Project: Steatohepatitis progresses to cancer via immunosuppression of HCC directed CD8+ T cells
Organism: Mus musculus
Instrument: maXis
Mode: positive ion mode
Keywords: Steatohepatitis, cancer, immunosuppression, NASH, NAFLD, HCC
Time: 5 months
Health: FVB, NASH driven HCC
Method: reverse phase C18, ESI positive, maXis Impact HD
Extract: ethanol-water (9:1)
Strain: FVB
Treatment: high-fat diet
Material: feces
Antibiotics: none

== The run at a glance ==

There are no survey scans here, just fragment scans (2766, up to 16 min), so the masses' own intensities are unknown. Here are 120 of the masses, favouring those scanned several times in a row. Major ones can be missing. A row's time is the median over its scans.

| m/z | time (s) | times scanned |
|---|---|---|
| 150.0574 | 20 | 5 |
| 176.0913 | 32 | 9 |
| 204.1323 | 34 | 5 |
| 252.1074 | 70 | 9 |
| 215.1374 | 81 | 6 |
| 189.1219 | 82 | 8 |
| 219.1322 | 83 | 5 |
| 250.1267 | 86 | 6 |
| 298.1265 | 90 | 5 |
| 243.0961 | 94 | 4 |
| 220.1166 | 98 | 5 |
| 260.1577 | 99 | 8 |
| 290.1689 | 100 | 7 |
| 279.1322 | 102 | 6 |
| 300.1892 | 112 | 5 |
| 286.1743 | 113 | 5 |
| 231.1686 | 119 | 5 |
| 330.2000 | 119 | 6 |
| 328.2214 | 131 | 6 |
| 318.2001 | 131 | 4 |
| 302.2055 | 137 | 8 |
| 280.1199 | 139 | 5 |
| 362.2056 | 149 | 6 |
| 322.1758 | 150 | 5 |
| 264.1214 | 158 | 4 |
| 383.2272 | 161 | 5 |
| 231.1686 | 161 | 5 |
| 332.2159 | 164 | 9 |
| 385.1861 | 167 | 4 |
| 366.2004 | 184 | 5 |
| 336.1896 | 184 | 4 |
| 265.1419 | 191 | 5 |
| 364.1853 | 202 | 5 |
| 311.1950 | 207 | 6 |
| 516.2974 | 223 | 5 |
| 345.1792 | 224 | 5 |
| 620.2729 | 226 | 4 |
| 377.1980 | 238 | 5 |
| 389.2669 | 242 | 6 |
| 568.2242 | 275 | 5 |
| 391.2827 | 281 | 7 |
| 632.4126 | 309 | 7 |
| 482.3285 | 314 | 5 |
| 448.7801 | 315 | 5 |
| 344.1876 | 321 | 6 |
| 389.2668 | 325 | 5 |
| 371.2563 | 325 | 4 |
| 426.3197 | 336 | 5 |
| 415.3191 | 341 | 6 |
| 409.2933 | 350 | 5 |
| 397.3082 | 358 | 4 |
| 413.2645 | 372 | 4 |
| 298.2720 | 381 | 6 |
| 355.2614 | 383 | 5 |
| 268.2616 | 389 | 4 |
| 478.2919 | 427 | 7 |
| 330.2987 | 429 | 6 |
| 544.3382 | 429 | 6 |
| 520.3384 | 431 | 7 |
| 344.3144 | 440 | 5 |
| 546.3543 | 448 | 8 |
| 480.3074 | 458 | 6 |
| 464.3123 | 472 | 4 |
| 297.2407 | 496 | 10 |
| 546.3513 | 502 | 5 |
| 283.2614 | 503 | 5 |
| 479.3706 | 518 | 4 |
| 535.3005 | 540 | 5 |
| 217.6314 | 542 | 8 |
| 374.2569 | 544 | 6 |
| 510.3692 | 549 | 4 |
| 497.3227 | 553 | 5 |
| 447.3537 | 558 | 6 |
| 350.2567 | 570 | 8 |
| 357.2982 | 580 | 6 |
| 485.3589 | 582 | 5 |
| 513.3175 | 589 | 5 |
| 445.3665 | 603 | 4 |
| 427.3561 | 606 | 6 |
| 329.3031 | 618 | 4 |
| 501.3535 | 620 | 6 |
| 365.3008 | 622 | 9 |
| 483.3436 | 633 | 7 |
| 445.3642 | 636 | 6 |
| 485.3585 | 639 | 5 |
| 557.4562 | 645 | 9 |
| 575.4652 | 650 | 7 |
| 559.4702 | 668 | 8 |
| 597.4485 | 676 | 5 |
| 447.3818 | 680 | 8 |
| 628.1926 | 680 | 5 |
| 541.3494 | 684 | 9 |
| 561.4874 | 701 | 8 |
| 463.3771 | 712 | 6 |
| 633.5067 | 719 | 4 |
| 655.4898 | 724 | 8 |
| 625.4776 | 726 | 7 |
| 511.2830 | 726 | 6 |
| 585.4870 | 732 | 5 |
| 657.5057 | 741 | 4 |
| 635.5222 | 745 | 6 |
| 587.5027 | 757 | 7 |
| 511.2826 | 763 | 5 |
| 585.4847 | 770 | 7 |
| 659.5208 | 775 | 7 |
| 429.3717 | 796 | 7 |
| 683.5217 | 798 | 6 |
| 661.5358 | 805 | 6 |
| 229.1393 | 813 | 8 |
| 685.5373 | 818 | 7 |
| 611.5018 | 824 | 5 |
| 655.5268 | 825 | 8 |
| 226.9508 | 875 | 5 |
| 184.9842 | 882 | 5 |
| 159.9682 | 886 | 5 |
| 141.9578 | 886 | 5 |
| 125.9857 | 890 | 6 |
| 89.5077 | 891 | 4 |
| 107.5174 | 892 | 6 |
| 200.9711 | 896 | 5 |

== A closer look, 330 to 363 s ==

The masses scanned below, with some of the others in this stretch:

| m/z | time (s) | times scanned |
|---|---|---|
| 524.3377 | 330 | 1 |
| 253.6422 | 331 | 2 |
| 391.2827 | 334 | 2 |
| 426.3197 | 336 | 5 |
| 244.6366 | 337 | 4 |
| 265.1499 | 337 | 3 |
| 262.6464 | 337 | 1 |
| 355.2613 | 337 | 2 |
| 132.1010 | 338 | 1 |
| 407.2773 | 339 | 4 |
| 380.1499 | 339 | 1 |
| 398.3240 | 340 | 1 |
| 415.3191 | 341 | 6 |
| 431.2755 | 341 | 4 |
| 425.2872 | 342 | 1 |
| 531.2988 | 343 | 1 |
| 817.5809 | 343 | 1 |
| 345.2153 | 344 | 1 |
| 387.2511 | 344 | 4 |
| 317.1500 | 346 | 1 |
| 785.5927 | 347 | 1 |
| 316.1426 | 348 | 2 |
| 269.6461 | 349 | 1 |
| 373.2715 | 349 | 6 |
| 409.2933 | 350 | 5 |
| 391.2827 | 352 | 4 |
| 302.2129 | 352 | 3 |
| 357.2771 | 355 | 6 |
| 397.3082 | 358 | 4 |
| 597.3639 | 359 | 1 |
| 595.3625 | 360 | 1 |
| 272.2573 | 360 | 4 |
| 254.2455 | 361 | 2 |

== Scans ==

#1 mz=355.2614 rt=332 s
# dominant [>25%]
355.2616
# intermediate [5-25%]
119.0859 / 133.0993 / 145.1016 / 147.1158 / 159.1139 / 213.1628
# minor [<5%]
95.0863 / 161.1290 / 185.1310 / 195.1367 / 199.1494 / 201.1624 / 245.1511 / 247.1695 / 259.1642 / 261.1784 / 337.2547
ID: Composition C24H35O2+; not identified further. Possibly formed in the source.
Peak formulas, by exact mass: m/z 95.0863 C7H11+; m/z 119.0859 C9H11+; m/z 133.0993 C10H13+; m/z 145.1016 C11H13+; m/z 147.1158 C11H15+; m/z 185.1310 C14H17+; m/z 195.1367 C12H19O2+; m/z 201.1624 C15H21+; m/z 213.1628 C16H21+; m/z 245.1511 C16H21O2+; m/z 247.1695 C16H23O2+; m/z 355.2616 C24H35O2+ precursor

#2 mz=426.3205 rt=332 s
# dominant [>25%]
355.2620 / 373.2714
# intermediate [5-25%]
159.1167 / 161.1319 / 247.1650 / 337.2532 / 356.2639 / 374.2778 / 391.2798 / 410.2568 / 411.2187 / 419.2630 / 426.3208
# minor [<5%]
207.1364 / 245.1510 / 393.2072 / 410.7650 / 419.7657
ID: Formula C24H40O5, ion [M+NH4]+. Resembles cholic acid (CC(CCC(=O)O)C1CCC2C3C(O)CC4CC(O)CCC4(C)C3CC(O)C12C) but not peak for peak; possibly an isomer.
Peak formulas, by exact mass: m/z 159.1167 C12H15+; m/z 161.1319 C12H17+; m/z 337.2532 C24H33O+; m/z 355.2620 C24H35O2+; m/z 373.2714 C24H37O3+ (2 H2O + NH3 lost); m/z 426.3208 C24H44NO5+ precursor

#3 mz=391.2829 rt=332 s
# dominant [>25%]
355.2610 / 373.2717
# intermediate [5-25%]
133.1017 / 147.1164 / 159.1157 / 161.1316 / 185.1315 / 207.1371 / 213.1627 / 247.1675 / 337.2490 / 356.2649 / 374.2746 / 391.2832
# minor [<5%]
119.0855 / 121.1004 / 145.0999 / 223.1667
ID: Elutes with scan 2, and the two masses fit one molecule, C24H40O5, as [M+NH4]+ there and [M+H-H2O]+ here. The ion is then C24H39O4+.
Peak formulas, by exact mass: m/z 119.0855 C9H11+; m/z 121.1004 C9H13+; m/z 133.1017 C10H13+; m/z 145.0999 C11H13+; m/z 147.1164 C11H15+; m/z 159.1157 C12H15+; m/z 161.1316 C12H17+; m/z 185.1315 C14H17+; m/z 207.1371 C13H19O2+; m/z 213.1627 C16H21+; m/z 223.1667 C14H23O2+; m/z 247.1675 C16H23O2+; m/z 337.2490 C24H33O+ (3 H2O lost); m/z 355.2610 C24H35O2+ (2 H2O lost); m/z 373.2717 C24H37O3+ (H2O lost); m/z 391.2832 C24H39O4+ precursor

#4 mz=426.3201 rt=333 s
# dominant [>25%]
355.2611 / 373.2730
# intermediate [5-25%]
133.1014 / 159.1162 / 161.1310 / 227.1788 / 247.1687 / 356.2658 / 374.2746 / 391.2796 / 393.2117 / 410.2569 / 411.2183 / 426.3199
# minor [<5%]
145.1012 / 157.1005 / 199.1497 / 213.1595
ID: Tentative: cholic acid (C24H40O5, [M+NH4]+), CC(CCC(=O)O)C1CCC2C3C(O)CC4CC(O)CCC4(C)C3CC(O)C12C, or a close isomer.
Peak formulas, by exact mass: m/z 133.1014 C10H13+; m/z 145.1012 C11H13+; m/z 157.1005 C12H13+; m/z 159.1162 C12H15+; m/z 161.1310 C12H17+; m/z 227.1788 C17H23+; m/z 355.2611 C24H35O2+; m/z 373.2730 C24H37O3+ (2 H2O + NH3 lost); m/z 426.3199 C24H44NO5+ precursor

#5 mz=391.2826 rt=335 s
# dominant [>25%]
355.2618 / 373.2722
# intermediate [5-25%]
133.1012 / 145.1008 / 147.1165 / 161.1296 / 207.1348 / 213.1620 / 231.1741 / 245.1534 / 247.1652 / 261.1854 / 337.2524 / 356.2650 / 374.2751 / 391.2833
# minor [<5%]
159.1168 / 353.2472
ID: Elutes with scan 2, and together they fit one molecule, C24H40O5, as [M+NH4]+ there and [M+H-H2O]+ here. So this ion is probably C24H39O4+.
Peak formulas, by exact mass: m/z 133.1012 C10H13+; m/z 145.1008 C11H13+; m/z 147.1165 C11H15+; m/z 159.1168 C12H15+; m/z 213.1620 C16H21+; m/z 231.1741 C16H23O+; m/z 245.1534 C16H21O2+; m/z 261.1854 C17H25O2+; m/z 337.2524 C24H33O+ (3 H2O lost); m/z 355.2618 C24H35O2+ (2 H2O lost); m/z 373.2722 C24H37O3+ (H2O lost); m/z 391.2833 C24H39O4+ precursor

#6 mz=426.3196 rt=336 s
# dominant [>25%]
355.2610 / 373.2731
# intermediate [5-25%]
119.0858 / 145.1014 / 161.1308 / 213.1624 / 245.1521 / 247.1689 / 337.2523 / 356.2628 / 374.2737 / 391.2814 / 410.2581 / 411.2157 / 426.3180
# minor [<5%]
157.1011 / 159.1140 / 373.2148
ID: Level 3: C24H40O5 | [M+NH4]+ | cholic acid or isomer | CC(CCC(=O)O)C1CCC2C3C(O)CC4CC(O)CCC4(C)C3CC(O)C12C. Belongs to Lipids and lipid-like molecules / Steroids and steroid derivatives.
Peak formulas, by exact mass: m/z 119.0858 C9H11+; m/z 145.1014 C11H13+; m/z 157.1011 C12H13+; m/z 161.1308 C12H17+; m/z 213.1624 C16H21+; m/z 337.2523 C24H33O+; m/z 355.2610 C24H35O2+; m/z 373.2731 C24H37O3+ (2 H2O + NH3 lost); m/z 391.2814 C24H39O4+ (H2O + NH3 lost); m/z 426.3180 C24H44NO5+ precursor

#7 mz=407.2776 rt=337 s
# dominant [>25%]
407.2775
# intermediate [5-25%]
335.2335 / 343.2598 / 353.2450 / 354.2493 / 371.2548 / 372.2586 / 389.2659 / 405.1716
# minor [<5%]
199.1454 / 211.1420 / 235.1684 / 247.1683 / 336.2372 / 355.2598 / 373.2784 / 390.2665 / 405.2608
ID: Composition C24H39O5+; not identified further. Likely class: Steroids and steroid derivatives. Possibly formed in the source.
Peak formulas, by exact mass: m/z 199.1454 C15H19+; m/z 235.1684 C15H23O2+; m/z 247.1683 C16H23O2+; m/z 335.2335 C24H31O+; m/z 343.2598 C23H35O2+ (CH2O2 + H2O lost); m/z 353.2450 C24H33O2+ (3 H2O lost); m/z 371.2548 C24H35O3+ (2 H2O lost); m/z 389.2659 C24H37O4+ (H2O lost); m/z 407.2775 C24H39O5+ precursor

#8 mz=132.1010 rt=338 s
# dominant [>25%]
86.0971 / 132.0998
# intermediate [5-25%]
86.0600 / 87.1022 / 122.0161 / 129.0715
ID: C6H14NO2+; most likely C6H13NO2 as [M+H]+. No structure assigned. Likely class: Carboxylic acids and derivatives.
Chance of each structure for C6H13NO2 [M+H]+: 2-(propylamino)propanoic acid, CCCNC(C)C(=O)O 7%; Leucine, CC(C)CC(N)C(=O)O 7%; not listed 86%
Peak formulas, by exact mass: m/z 86.0600 C4H8NO+ (C2H6O lost); m/z 86.0971 C5H12N+ (CH2O2 lost); m/z 132.0998 C6H14NO2+ precursor

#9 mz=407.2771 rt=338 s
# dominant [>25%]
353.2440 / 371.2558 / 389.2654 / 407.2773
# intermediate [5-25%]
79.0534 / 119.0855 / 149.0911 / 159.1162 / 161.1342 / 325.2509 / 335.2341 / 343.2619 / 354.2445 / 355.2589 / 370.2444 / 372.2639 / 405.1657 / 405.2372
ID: Composition C24H39O5+; not identified further. Possibly formed in the source.
Peak formulas, by exact mass: m/z 79.0534 C6H7+; m/z 119.0855 C9H11+; m/z 159.1162 C12H15+; m/z 325.2509 C23H33O+; m/z 335.2341 C24H31O+; m/z 343.2619 C23H35O2+ (CH2O2 + H2O lost); m/z 353.2440 C24H33O2+ (3 H2O lost); m/z 371.2558 C24H35O3+ (2 H2O lost); m/z 389.2654 C24H37O4+ (H2O lost); m/z 407.2773 C24H39O5+ precursor

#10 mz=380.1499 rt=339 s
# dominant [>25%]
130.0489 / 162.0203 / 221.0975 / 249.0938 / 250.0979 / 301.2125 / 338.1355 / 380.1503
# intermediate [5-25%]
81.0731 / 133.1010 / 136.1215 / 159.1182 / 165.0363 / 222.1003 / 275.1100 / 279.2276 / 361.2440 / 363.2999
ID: Low-mass fragments fit 133.1010 C10H13+.

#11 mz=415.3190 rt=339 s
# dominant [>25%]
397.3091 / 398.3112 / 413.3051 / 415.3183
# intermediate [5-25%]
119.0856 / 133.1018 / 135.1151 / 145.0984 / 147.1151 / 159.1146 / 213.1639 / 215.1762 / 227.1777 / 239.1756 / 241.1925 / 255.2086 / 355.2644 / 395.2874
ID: Composition C27H43O3+; not identified further. Likely class: Steroids and steroid derivatives.
Peak formulas, by exact mass: m/z 119.0856 C9H11+; m/z 133.1018 C10H13+; m/z 135.1151 C10H15+; m/z 147.1151 C11H15+; m/z 159.1146 C12H15+; m/z 213.1639 C16H21+; m/z 215.1762 C16H23+; m/z 227.1777 C17H23+; m/z 241.1925 C18H25+; m/z 255.2086 C19H27+; m/z 355.2644 C24H35O2+ (C3H8O lost); m/z 397.3091 C27H41O2+ (H2O lost); m/z 415.3183 C27H43O3+ precursor

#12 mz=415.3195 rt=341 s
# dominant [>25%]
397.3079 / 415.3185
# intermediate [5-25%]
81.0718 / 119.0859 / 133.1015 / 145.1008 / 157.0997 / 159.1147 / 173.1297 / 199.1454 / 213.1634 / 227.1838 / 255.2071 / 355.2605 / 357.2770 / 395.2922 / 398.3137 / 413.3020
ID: Composition C27H43O3+; not identified further. Likely class: Steroids and steroid derivatives.
Peak formulas, by exact mass: m/z 119.0859 C9H11+; m/z 133.1015 C10H13+; m/z 145.1008 C11H13+; m/z 157.0997 C12H13+; m/z 159.1147 C12H15+; m/z 199.1454 C15H19+; m/z 213.1634 C16H21+; m/z 255.2071 C19H27+; m/z 355.2605 C24H35O2+ (C3H8O lost); m/z 357.2770 C24H37O2+ (C3H6O lost); m/z 397.3079 C27H41O2+ (H2O lost); m/z 415.3185 C27H43O3+ precursor

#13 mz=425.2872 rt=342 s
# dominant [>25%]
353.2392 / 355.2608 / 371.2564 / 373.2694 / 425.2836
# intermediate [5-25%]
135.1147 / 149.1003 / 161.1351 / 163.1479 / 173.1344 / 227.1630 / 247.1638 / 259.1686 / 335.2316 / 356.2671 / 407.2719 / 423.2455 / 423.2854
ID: Tentative composition C24H41O6+. Some main peaks are unassigned, so the spectrum may be mixed.

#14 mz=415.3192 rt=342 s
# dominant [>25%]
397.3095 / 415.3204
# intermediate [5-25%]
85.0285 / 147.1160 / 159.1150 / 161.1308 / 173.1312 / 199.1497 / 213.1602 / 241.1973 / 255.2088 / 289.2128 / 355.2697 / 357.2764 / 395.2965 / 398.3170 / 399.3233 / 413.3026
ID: Composition C27H43O3+; not identified further. Likely class: Steroids and steroid derivatives.
Peak formulas, by exact mass: m/z 85.0285 C4H5O2+; m/z 147.1160 C11H15+; m/z 159.1150 C12H15+; m/z 161.1308 C12H17+; m/z 173.1312 C13H17+; m/z 255.2088 C19H27+; m/z 289.2128 C19H29O2+; m/z 357.2764 C24H37O2+ (C3H6O lost); m/z 397.3095 C27H41O2+ (H2O lost); m/z 415.3204 C27H43O3+ precursor

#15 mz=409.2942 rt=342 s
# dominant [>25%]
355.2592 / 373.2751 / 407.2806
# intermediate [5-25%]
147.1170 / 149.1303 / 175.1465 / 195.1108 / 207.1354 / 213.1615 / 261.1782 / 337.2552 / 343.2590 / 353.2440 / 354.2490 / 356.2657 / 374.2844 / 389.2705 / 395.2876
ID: Composition C24H41O5+; not identified further.
Chance of each structure for C24H40O5 [M+H]+: cholic acid, CC(CCC(=O)O)C1CCC2C3C(O)CC4CC(O)CCC4(C)C3CC(O)C12C 7%; Muricholic acid, CC(CCC(=O)O)C1CCC2C3C(O)C(O)C4CC(O)CCC4(C)C3CCC12C 4%; not listed 89%
Peak formulas, by exact mass: m/z 147.1170 C11H15+; m/z 149.1303 C11H17+; m/z 175.1465 C13H19+; m/z 207.1354 C13H19O2+; m/z 213.1615 C16H21+; m/z 343.2590 C23H35O2+; m/z 355.2592 C24H35O2+ (3 H2O lost); m/z 373.2751 C24H37O3+ (2 H2O lost)

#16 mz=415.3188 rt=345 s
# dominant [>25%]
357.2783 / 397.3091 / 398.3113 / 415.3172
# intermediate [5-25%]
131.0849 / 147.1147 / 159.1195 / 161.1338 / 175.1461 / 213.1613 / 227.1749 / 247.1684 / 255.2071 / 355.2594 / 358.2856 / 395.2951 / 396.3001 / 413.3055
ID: Composition C27H43O3+; not identified further. Likely class: Steroids and steroid derivatives.
Peak formulas, by exact mass: m/z 131.0849 C10H11+; m/z 147.1147 C11H15+; m/z 175.1461 C13H19+; m/z 213.1613 C16H21+; m/z 247.1684 C16H23O2+; m/z 255.2071 C19H27+; m/z 355.2594 C24H35O2+ (C3H8O lost); m/z 357.2783 C24H37O2+ (C3H6O lost); m/z 397.3091 C27H41O2+ (H2O lost); m/z 415.3172 C27H43O3+ precursor

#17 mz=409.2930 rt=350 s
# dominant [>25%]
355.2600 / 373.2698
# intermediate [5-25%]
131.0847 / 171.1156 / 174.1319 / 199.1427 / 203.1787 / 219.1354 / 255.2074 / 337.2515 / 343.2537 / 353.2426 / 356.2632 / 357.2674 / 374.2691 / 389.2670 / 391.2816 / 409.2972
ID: Composition C24H41O5+; not identified further. Likely class: Steroids and steroid derivatives.
Peak formulas, by exact mass: m/z 131.0847 C10H11+; m/z 171.1156 C13H15+; m/z 203.1787 C15H23+; m/z 219.1354 C14H19O2+; m/z 337.2515 C24H33O+; m/z 355.2600 C24H35O2+ (3 H2O lost); m/z 373.2698 C24H37O3+ (2 H2O lost); m/z 391.2816 C24H39O4+ (H2O lost); m/z 409.2972 C24H41O5+ precursor

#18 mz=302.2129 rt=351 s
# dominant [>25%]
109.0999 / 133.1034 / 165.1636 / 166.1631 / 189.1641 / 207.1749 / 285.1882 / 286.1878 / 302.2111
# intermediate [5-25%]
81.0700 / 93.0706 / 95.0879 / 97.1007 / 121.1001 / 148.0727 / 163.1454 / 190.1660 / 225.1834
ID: Composition C16H32NO2S+; not identified further.
Peak formulas, by exact mass: m/z 81.0700 C6H9+; m/z 93.0706 C7H9+; m/z 97.1007 C7H13+; m/z 109.0999 C8H13+; m/z 121.1001 C9H13+; m/z 133.1034 C7H17S+; m/z 165.1636 C12H21+; m/z 189.1641 C14H21+; m/z 207.1749 C14H23O+; m/z 225.1834 C14H25O2+ (C2H7NS lost); m/z 285.1882 C16H29O2S+ (NH3 lost); m/z 302.2111 C16H32NO2S+ precursor

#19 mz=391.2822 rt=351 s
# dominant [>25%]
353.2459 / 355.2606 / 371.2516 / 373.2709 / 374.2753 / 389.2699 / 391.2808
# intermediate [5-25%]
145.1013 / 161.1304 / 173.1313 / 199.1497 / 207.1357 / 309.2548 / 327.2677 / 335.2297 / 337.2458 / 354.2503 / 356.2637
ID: Composition C24H39O4+; not identified further. Likely class: Steroids and steroid derivatives.
Peak formulas, by exact mass: m/z 145.1013 C11H13+; m/z 161.1304 C12H17+; m/z 173.1313 C13H17+; m/z 207.1357 C13H19O2+; m/z 309.2548 C23H33+; m/z 327.2677 C23H35O+ (CH2O2 + H2O lost); m/z 355.2606 C24H35O2+ (2 H2O lost); m/z 373.2709 C24H37O3+ (H2O lost); m/z 391.2808 C24H39O4+ precursor

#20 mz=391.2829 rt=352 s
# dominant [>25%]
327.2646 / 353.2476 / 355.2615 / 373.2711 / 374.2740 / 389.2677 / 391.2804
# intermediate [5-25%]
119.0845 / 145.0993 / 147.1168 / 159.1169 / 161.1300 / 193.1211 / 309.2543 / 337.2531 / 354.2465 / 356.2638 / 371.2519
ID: Composition C24H39O4+; not identified further. Likely class: Steroids and steroid derivatives.
Peak formulas, by exact mass: m/z 119.0845 C9H11+; m/z 145.0993 C11H13+; m/z 147.1168 C11H15+; m/z 159.1169 C12H15+; m/z 193.1211 C12H17O2+; m/z 309.2543 C23H33+; m/z 327.2646 C23H35O+ (CH2O2 + H2O lost); m/z 337.2531 C24H33O+ (3 H2O lost); m/z 355.2615 C24H35O2+ (2 H2O lost); m/z 373.2711 C24H37O3+ (H2O lost); m/z 391.2804 C24H39O4+ precursor

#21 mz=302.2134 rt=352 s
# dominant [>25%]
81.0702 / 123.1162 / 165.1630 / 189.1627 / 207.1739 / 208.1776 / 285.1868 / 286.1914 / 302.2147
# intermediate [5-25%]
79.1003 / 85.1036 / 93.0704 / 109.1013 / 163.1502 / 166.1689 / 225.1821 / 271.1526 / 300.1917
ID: Composition C16H32NO2S+; not identified further.
Peak formulas, by exact mass: m/z 81.0702 C6H9+; m/z 93.0704 C7H9+; m/z 109.1013 C8H13+; m/z 123.1162 C9H15+; m/z 165.1630 C12H21+; m/z 189.1627 C14H21+; m/z 207.1739 C14H23O+; m/z 225.1821 C14H25O2+ (C2H7NS lost); m/z 285.1868 C16H29O2S+ (NH3 lost); m/z 302.2147 C16H32NO2S+ precursor

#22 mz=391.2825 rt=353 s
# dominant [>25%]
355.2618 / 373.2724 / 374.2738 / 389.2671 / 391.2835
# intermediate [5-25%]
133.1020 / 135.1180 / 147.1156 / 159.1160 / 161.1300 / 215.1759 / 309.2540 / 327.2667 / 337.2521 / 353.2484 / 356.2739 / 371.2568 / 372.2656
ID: Composition C24H39O4+; not identified further. Likely class: Steroids and steroid derivatives.
Peak formulas, by exact mass: m/z 133.1020 C10H13+; m/z 147.1156 C11H15+; m/z 159.1160 C12H15+; m/z 309.2540 C23H33+; m/z 327.2667 C23H35O+ (CH2O2 + H2O lost); m/z 337.2521 C24H33O+ (3 H2O lost); m/z 355.2618 C24H35O2+ (2 H2O lost); m/z 373.2724 C24H37O3+ (H2O lost); m/z 391.2835 C24H39O4+ precursor

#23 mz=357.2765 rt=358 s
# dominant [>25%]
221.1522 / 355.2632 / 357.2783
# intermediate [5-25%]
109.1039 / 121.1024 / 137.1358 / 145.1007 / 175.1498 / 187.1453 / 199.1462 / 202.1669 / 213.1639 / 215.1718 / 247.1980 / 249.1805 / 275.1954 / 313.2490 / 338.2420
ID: Tentative composition C24H37O2+.

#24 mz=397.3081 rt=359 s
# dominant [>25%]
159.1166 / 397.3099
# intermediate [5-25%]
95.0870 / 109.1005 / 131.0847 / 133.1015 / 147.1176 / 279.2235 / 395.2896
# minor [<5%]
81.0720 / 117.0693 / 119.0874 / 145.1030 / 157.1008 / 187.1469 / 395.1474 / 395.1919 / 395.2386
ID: Composition C27H41O2+; not identified further. Likely class: Steroids and steroid derivatives.
Peak formulas, by exact mass: m/z 109.1005 C8H13+; m/z 117.0693 C9H9+; m/z 131.0847 C10H11+; m/z 133.1015 C10H13+; m/z 147.1176 C11H15+; m/z 157.1008 C12H13+; m/z 159.1166 C12H15+; m/z 187.1469 C14H19+; m/z 397.3099 C27H41O2+ precursor

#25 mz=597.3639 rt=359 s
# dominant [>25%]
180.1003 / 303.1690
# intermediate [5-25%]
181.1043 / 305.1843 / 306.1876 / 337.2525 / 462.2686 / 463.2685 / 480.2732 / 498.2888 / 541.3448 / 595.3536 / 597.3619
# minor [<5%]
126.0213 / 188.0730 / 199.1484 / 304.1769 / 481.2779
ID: [M+H]+ of C33H48N4O6; best candidate, uncertain: Stercobilinogen, CCC1C(=O)NC(Cc2[nH]c(Cc3[nH]c(CC4NC(=O)C(C)C4CC)c(C)c3CCC(=O)O)c(CCC(=O)O)c2C)C1C. Likely class: Tetrapyrroles and derivatives.
Chance of each structure for C33H48N4O6 [M+H]+: Stercobilinogen, CCC1C(=O)NC(Cc2[nH]c(Cc3[nH]c(CC4NC(=O)C(C)C4CC)c(C)c3CCC(=O)O)c(CCC(=O)O)c2C)C1C 51%; not listed 49%
Peak formulas, by exact mass: m/z 180.1003 C10H14NO2+; m/z 303.1690 C17H23N2O3+; m/z 305.1843 C17H25N2O3+; m/z 337.2525 C24H33O+; m/z 480.2732 C29H38NO5+; m/z 498.2888 C28H40N3O5+ (C5H9NO lost); m/z 597.3619 C33H49N4O6+ precursor

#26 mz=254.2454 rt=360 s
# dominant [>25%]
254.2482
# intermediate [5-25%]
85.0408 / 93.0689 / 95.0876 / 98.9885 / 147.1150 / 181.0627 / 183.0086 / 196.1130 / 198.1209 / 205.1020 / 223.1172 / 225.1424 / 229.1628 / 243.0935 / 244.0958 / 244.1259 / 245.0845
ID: Tentative composition C16H32NO+. A better scan would help confirm this. Some main peaks are unassigned, so the spectrum may be mixed.

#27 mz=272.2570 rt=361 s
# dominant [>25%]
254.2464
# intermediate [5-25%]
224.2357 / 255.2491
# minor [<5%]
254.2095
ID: Tentative composition C16H34NO2+. A better scan would help confirm this.
Peak formulas, by exact mass: m/z 224.2357 C15H30N+ (CH4O2 lost); m/z 254.2464 C16H32NO+ (H2O lost)

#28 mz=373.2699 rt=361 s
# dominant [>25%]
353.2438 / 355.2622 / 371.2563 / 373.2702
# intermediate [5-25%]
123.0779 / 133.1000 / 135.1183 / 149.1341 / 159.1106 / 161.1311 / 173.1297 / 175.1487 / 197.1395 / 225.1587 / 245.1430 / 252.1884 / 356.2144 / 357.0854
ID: Tentative composition C24H37O3+. A better scan would help confirm this.

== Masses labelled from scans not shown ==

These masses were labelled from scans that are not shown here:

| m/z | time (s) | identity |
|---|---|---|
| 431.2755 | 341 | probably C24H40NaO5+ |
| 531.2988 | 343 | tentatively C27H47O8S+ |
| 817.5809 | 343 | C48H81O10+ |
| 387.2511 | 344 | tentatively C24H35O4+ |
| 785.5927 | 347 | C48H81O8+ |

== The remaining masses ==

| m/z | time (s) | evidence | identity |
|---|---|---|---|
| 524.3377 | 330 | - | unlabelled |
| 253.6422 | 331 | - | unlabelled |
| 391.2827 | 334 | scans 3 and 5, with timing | probably [M+H-H2O]+ of the molecule that gives 426.3197 (tentatively cholic acid or an isomer) |
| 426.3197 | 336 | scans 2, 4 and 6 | tentatively cholic acid or an isomer, C24H40O5 [M+NH4]+ |
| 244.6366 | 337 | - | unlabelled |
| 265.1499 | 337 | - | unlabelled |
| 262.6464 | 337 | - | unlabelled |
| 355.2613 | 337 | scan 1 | C24H35O2+ |
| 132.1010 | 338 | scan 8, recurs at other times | probably C6H13NO2 [M+H]+ (perhaps background, or a peak's tail) |
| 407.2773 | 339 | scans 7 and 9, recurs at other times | C24H39O5+ (perhaps background, or a peak's tail) |
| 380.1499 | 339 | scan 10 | unlabelled |
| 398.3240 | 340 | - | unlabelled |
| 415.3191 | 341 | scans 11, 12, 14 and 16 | C27H43O3+ |
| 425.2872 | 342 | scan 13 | tentatively C24H41O6+ (the spectrum may be mixed) |
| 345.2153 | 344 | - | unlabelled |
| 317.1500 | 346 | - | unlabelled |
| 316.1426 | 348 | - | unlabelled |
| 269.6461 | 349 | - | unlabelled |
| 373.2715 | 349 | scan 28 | tentatively C24H37O3+ |
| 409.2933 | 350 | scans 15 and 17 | C24H41O5+ |
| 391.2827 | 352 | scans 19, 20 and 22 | C24H39O4+ |
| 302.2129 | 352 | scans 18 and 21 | C16H32NO2S+ |
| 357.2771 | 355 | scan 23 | tentatively C24H37O2+ |
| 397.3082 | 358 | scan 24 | C27H41O2+ |
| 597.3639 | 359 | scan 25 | tentatively Stercobilinogen, C33H48N4O6 [M+H]+ |
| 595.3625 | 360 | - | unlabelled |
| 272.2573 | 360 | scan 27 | tentatively C16H34NO2+ |
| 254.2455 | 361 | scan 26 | tentatively C16H32NO+ (the spectrum may be mixed) |

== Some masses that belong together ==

- At 336 s, 2 masses probably come from one molecule, tentatively cholic acid or an isomer (C24H40O5): 426.3197 [M+NH4]+ and 391.2827 [M+H-H2O]+.